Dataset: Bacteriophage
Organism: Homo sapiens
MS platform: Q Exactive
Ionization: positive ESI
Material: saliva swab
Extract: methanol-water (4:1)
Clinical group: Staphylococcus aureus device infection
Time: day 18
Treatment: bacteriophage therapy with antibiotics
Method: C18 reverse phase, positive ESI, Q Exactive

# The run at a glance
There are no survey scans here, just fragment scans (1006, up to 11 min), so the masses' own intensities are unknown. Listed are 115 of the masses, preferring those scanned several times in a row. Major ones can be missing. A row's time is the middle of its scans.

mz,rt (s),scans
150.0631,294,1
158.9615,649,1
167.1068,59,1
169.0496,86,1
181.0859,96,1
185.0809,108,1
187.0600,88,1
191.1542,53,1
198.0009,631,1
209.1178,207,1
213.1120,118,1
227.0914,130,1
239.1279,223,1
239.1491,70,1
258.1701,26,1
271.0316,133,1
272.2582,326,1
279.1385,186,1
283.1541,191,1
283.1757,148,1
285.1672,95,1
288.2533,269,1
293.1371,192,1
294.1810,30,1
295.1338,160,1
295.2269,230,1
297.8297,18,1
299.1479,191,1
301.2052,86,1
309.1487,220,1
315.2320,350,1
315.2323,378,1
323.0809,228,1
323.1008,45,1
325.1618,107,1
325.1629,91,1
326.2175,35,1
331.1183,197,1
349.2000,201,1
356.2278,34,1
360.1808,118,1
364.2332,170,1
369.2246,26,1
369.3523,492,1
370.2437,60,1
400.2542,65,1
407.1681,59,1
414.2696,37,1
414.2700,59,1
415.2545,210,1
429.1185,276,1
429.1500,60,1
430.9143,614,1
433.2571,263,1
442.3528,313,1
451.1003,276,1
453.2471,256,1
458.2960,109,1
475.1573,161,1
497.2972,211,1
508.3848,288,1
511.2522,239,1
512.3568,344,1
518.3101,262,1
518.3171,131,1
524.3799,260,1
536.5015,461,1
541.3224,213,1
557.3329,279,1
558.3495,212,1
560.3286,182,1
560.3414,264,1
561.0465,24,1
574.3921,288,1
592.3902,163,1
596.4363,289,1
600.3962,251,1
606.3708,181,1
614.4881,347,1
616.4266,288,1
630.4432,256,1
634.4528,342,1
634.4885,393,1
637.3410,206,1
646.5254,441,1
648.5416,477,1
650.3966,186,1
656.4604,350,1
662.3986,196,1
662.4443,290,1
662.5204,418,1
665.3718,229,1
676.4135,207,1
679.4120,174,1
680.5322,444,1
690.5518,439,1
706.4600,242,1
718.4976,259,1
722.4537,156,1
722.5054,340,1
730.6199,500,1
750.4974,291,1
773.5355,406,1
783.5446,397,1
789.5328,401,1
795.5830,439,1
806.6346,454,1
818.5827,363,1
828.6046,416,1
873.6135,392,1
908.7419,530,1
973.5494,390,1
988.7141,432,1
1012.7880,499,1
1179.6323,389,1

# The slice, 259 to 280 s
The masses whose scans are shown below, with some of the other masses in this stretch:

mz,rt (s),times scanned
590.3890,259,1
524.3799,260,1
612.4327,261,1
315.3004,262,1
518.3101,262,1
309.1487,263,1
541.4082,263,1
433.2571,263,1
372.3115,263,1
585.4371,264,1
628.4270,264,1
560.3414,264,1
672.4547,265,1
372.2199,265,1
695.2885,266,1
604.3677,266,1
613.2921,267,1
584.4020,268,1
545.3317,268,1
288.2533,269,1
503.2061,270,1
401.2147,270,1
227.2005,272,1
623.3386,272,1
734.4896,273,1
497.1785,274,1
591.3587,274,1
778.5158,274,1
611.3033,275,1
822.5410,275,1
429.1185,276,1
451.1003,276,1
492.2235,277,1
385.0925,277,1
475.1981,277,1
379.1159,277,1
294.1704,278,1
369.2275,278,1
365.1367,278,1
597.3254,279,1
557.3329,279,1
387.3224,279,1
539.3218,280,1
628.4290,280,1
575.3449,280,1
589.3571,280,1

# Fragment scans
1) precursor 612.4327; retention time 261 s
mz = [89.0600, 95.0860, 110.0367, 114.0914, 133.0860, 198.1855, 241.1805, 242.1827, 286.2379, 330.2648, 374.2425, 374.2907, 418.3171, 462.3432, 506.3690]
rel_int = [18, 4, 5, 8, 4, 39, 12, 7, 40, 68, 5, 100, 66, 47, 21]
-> Ranked ion formulas (unconfirmed): C30H62NO11+ 0.51. Under C30H62NO11+: peaks explained: 374.2907 C20H40NO5+, 330.2648 C18H36NO4+.

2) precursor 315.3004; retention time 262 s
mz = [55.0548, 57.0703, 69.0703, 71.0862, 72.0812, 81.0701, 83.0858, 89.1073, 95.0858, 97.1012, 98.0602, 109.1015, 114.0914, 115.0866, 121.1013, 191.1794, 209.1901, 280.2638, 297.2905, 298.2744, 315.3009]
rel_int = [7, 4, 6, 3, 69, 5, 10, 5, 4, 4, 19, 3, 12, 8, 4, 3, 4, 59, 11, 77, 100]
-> Assigned ions: 298.2744 C18H36NO2+, 280.2638 C18H34NO+, 98.0602 C5H8NO+, 72.0812 C4H10N+. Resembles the [M+H]+ spectrum of 3-hydroxylauroyl putrescine (CCCCCCCCCC(O)CC(=O)NCCCCN, m/z 287.2693); the precursor differs by +C2H4. Ion C18H39N2O2+, neutral C18H38N2O2. Likely change: C2H4 more (chain two carbons longer, or two methyls).

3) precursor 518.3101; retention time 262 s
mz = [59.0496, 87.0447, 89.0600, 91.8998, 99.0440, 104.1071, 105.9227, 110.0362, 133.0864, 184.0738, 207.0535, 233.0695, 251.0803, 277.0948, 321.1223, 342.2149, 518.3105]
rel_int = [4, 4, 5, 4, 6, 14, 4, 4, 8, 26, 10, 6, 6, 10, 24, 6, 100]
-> Small ions: 133.0864 C6H13O3+, 104.1071 C5H14NO+, 99.0440 C5H7O2+, 89.0600 C4H9O2+, 87.0447 C4H7O2+. Often a marker: 133.0864 (polyethylene glycol unit), 104.1071 (choline), 89.0600 (polyethylene glycol unit); isomers are possible.

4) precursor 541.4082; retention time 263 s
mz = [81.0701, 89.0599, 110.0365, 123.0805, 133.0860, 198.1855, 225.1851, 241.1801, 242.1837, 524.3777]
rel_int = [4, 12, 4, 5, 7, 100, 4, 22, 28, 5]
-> Small ions: 133.0860 C6H13O3+, 89.0599 C4H9O2+.

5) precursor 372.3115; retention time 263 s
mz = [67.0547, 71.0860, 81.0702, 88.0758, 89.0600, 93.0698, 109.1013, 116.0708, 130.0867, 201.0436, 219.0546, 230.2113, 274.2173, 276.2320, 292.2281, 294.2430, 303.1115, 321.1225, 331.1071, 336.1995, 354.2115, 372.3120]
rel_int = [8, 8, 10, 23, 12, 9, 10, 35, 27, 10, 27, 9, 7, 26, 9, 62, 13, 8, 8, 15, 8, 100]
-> Ion formula probably C21H42NO4+. Confidence 0.84. Likely class: Fatty Acyls.
Candidates for C21H38O4 [M+NH4]+, with the chance of each:
- Rioprostil, CCCCC(C)(O)CC=CC1C(O)CC(=O)C1CCCCCCCO 0.10
- not listed 0.90

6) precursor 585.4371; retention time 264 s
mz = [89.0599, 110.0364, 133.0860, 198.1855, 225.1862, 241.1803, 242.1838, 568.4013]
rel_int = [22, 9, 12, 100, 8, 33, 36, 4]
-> Small ions: 133.0860 C6H13O3+, 89.0599 C4H9O2+. Often a marker: 89.0599 (polyethylene glycol unit); isomers are possible.

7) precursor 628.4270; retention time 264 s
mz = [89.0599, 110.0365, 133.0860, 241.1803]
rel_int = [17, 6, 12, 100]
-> C30H62NO12+; most likely C30H58O12 as [M+NH4]+. No structure assigned. Confidence 0.85.

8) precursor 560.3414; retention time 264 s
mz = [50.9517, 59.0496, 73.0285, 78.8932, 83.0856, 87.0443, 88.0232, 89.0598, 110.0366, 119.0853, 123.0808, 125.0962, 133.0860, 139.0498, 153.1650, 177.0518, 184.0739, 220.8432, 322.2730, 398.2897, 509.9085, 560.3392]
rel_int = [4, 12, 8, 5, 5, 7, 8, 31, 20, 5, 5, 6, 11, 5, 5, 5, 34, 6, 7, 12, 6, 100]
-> Losses from the precursor: C6H10O5 to 398.2897. Small ions: 133.0860 C6H13O3+, 89.0598 C4H9O2+, 87.0443 C4H7O2+, 73.0285 C3H5O2+, 59.0496 C3H7O+. Often a marker: 133.0860 (polyethylene glycol unit), 89.0598 (polyethylene glycol unit); isomers are possible.

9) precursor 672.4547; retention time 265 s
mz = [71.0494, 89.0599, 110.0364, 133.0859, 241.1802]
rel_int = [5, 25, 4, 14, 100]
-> C32H66NO13+; most likely C32H62O13 as [M+NH4]+. No structure assigned. Confidence 0.84.

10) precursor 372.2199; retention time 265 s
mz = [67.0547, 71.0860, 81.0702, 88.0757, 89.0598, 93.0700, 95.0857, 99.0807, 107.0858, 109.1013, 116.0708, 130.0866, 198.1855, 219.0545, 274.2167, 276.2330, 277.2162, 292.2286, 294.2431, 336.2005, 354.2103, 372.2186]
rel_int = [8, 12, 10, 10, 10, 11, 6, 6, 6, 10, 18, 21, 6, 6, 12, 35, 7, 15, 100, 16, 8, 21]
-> Assigned product ions: 294.2431 C18H32NO2+, 276.2330 C18H30NO+. Composition C19H34NO4S+; not identified further. Confidence 0.94.

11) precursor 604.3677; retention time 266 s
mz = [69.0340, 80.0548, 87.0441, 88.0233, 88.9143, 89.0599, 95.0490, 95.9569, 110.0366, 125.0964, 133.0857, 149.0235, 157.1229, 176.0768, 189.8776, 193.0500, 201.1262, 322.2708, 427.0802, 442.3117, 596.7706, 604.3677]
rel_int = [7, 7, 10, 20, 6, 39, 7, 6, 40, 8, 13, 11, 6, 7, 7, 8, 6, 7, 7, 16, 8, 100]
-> Small ions: 133.0857 C6H13O3+, 125.0964 C8H13O+, 95.0490 C6H7O+, 89.0599 C4H9O2+, 87.0441 C4H7O2+. Often a marker: 133.0857 (polyethylene glycol unit), 89.0599 (polyethylene glycol unit); isomers are possible.

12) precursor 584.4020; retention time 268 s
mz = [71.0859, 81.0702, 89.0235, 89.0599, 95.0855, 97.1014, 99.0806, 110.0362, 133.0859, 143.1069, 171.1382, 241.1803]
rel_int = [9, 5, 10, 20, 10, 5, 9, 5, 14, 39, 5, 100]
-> C28H58NO11+; most likely C28H54O11 as [M+NH4]+. No structure assigned. Confidence 0.91.

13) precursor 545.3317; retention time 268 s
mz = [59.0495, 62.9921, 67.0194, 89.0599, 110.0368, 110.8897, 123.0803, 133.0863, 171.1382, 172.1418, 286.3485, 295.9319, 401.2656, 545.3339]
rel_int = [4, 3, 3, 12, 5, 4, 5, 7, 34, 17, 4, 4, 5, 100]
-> Small ions: 171.1382 C10H19O2+, 133.0863 C6H13O3+, 123.0803 C8H11O+, 89.0599 C4H9O2+, 59.0495 C3H7O+. Often a marker: 133.0863 (polyethylene glycol unit), 89.0599 (polyethylene glycol unit); isomers are possible.

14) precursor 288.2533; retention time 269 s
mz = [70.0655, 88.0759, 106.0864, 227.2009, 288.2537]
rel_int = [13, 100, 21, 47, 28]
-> Fragments: 227.2009 C14H27O2+, 106.0864 C4H12NO2+, 88.0759 C4H10NO+. Neutral formula C16H33NO3 ([M+H]+); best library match Lauryl diethanolamide, SMILES CCCCCCCCCCCC(=O)N(CCO)CCO. The spectrum does not place double bonds or branches.

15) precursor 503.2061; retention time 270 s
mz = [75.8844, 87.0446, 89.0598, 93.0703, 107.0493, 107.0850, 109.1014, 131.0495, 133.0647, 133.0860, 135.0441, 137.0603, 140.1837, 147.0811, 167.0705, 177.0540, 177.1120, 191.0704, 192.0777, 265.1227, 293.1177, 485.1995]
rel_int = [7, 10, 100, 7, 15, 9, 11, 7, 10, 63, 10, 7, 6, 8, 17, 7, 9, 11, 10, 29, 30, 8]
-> Small ions: 133.0860 C6H13O3+, 109.1014 C8H13+, 107.0493 C7H7O+, 89.0598 C4H9O2+, 87.0446 C4H7O2+. Often a marker: 133.0860 (polyethylene glycol unit), 89.0598 (polyethylene glycol unit); isomers are possible. Ranked ion formulas (unconfirmed): C30H31O7+ 0.77.

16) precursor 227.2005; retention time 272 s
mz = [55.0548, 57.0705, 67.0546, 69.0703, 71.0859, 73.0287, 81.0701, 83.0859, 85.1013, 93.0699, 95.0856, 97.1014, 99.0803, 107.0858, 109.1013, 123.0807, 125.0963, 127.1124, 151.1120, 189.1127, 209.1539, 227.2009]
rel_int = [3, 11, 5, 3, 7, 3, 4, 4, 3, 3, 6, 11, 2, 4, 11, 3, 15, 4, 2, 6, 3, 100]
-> Composition C14H27O2+; not identified further. Confidence 1.00.

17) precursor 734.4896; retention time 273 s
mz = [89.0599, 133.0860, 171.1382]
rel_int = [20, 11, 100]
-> [M+NH4]+ of C34H68O15, probably CCCCCCCC(=O)OCCOCCOCCOCCOCCOCCOCCOCCOCCOCCOCCOCCOCCO. Confidence 0.72. Likely class: Fatty Acyls.
Candidates for C34H68O15 [M+NH4]+, with the chance of each:
- CCCCCCCC(=O)OCCOCCOCCOCCOCCOCCOCCOCCOCCOCCOCCOCCOCCO 0.72
- CCCCC(CC)C(=O)OCCOCCOCCOCCOCCOCCOCCOCCOCCOCCOCCOCCOCCO 0.04
- not listed 0.24

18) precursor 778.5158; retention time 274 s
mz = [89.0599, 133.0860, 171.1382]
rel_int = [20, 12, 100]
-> [M+NH4]+ of C36H72O16, probably CCCCCCCC(=O)OCCOCCOCCOCCOCCOCCOCCOCCOCCOCCOCCOCCOCCOCCO. Confidence 0.71. Likely class: Fatty Acyls.
Candidates for C36H72O16 [M+NH4]+, with the chance of each:
- CCCCCCCC(=O)OCCOCCOCCOCCOCCOCCOCCOCCOCCOCCOCCOCCOCCOCCO 0.71
- CCCCC(CC)C(=O)OCCOCCOCCOCCOCCOCCOCCOCCOCCOCCOCCOCCOCCOCCO 0.04
- not listed 0.25

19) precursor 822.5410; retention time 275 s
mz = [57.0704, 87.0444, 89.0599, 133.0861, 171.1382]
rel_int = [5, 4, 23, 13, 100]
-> [M+NH4]+ of C38H76O17, probably CCCCCCCC(=O)OCCOCCOCCOCCOCCOCCOCCOCCOCCOCCOCCOCCOCCOCCOCCO. Confidence 0.72.
Candidates for C38H76O17 [M+NH4]+, with the chance of each:
- CCCCCCCC(=O)OCCOCCOCCOCCOCCOCCOCCOCCOCCOCCOCCOCCOCCOCCOCCO 0.72
- CCCCC(CC)C(=O)OCCOCCOCCOCCOCCOCCOCCOCCOCCOCCOCCOCCOCCOCCOCCO 0.04
- not listed 0.24

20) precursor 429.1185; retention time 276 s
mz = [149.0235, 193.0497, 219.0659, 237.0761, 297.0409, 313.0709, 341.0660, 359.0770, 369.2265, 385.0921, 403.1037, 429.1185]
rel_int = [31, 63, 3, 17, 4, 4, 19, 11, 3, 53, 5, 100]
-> C22H21O9+; most likely C22H20O9 as [M+H]+. No structure assigned. Confidence 0.83.
Candidates for C22H20O9 [M+H]+, with the chance of each:
- O=C1OCCOCCOC(=O)c2cccc(c2)C(=O)OCCOC(=O)c2cccc1c2 0.27
- O=C1OCCOCCOC(=O)c2ccc(cc2)C(=O)OCCOC(=O)c2ccc1cc2 0.27
- not listed 0.46

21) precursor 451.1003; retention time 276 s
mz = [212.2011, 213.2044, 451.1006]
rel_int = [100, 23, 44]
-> Elutes with scan 20, and together they fit one molecule, C22H20O9, as [M+H]+ there and [M+Na]+ here. So this ion is probably C22H20NaO9+.

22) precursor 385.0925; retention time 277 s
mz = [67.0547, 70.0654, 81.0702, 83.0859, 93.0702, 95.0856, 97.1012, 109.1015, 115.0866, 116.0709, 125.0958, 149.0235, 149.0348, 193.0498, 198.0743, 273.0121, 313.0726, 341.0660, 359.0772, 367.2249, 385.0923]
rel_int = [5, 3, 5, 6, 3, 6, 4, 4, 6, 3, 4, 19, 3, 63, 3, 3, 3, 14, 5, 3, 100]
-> The ion at 193.0498 would be the monomer if this is a proton-bound dimer. Small ions: 115.0866 C5H11N2O+, 95.0856 C7H11+, 83.0859 C6H11+, 81.0702 C6H9+, 67.0547 C5H7+. Ranked ion formulas (unconfirmed): C13H17N6O6S+ 0.33.

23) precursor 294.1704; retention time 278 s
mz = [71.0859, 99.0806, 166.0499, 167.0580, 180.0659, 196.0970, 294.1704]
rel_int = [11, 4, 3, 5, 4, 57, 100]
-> Composition C16H24NO4+; not identified further. Confidence 1.00.

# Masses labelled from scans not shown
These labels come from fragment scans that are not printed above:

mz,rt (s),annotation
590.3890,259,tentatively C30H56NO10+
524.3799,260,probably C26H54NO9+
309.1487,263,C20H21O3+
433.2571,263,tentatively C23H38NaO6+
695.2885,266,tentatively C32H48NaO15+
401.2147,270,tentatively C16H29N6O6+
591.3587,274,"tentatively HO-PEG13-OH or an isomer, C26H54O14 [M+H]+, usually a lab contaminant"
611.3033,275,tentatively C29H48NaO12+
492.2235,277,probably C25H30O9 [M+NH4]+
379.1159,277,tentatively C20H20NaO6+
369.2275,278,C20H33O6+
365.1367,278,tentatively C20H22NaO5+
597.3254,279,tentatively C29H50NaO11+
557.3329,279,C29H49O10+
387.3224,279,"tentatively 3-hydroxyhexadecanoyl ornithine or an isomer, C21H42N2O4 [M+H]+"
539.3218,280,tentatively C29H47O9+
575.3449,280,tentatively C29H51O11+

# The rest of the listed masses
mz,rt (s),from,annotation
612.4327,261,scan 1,no label
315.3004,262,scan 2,probably C18H38N2O2 [M+H]+
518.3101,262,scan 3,no label
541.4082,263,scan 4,no label
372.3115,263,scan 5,tentatively C21H42NO4+
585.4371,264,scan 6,no label
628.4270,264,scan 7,probably C30H58O12 [M+NH4]+
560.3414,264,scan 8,no label
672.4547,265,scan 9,probably C32H62O13 [M+NH4]+
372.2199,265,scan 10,C19H34NO4S+
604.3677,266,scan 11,no label
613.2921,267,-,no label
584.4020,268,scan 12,probably C28H54O11 [M+NH4]+
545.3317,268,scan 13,no label
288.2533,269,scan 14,"putatively Lauryl diethanolamide or an isomer, C16H33NO3 [M+H]+, usually a lab contaminant"
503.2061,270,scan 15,no label
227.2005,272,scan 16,C14H27O2+
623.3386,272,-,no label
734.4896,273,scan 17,"likely CCCCCCCC(=O)OCCOCCOCCOCCOCCOCCOCCOCCOCCOCCOCCOCCOCCO, C34H68O15 [M+NH4]+, usually a lab contaminant"
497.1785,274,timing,probably [M+Na]+ of the molecule that gives 492.2235 (C25H30O9)
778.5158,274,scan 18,"likely CCCCCCCC(=O)OCCOCCOCCOCCOCCOCCOCCOCCOCCOCCOCCOCCOCCOCCO, C36H72O16 [M+NH4]+, usually a lab contaminant"
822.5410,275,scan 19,"likely CCCCCCCC(=O)OCCOCCOCCOCCOCCOCCOCCOCCOCCOCCOCCOCCOCCOCCOCCO, C38H76O17 [M+NH4]+, usually a lab contaminant"
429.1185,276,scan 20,probably C22H20O9 [M+H]+
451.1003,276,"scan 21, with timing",probably [M+Na]+ of the molecule that gives 429.1185 (C22H20O9)
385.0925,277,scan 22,no label
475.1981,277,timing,probably [M+H]+ of the molecule that gives 492.2235 (C25H30O9)
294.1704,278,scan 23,C16H24NO4+
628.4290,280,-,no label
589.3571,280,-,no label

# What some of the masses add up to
- At 276 s, 2 masses probably come from one molecule, C22H20O9: 429.1185 [M+H]+ and 451.1003 [M+Na]+.
- At 277 s, 3 masses probably come from one molecule, C25H30O9: 492.2235 [M+NH4]+, 475.1981 [M+H]+ and 497.1785 [M+Na]+.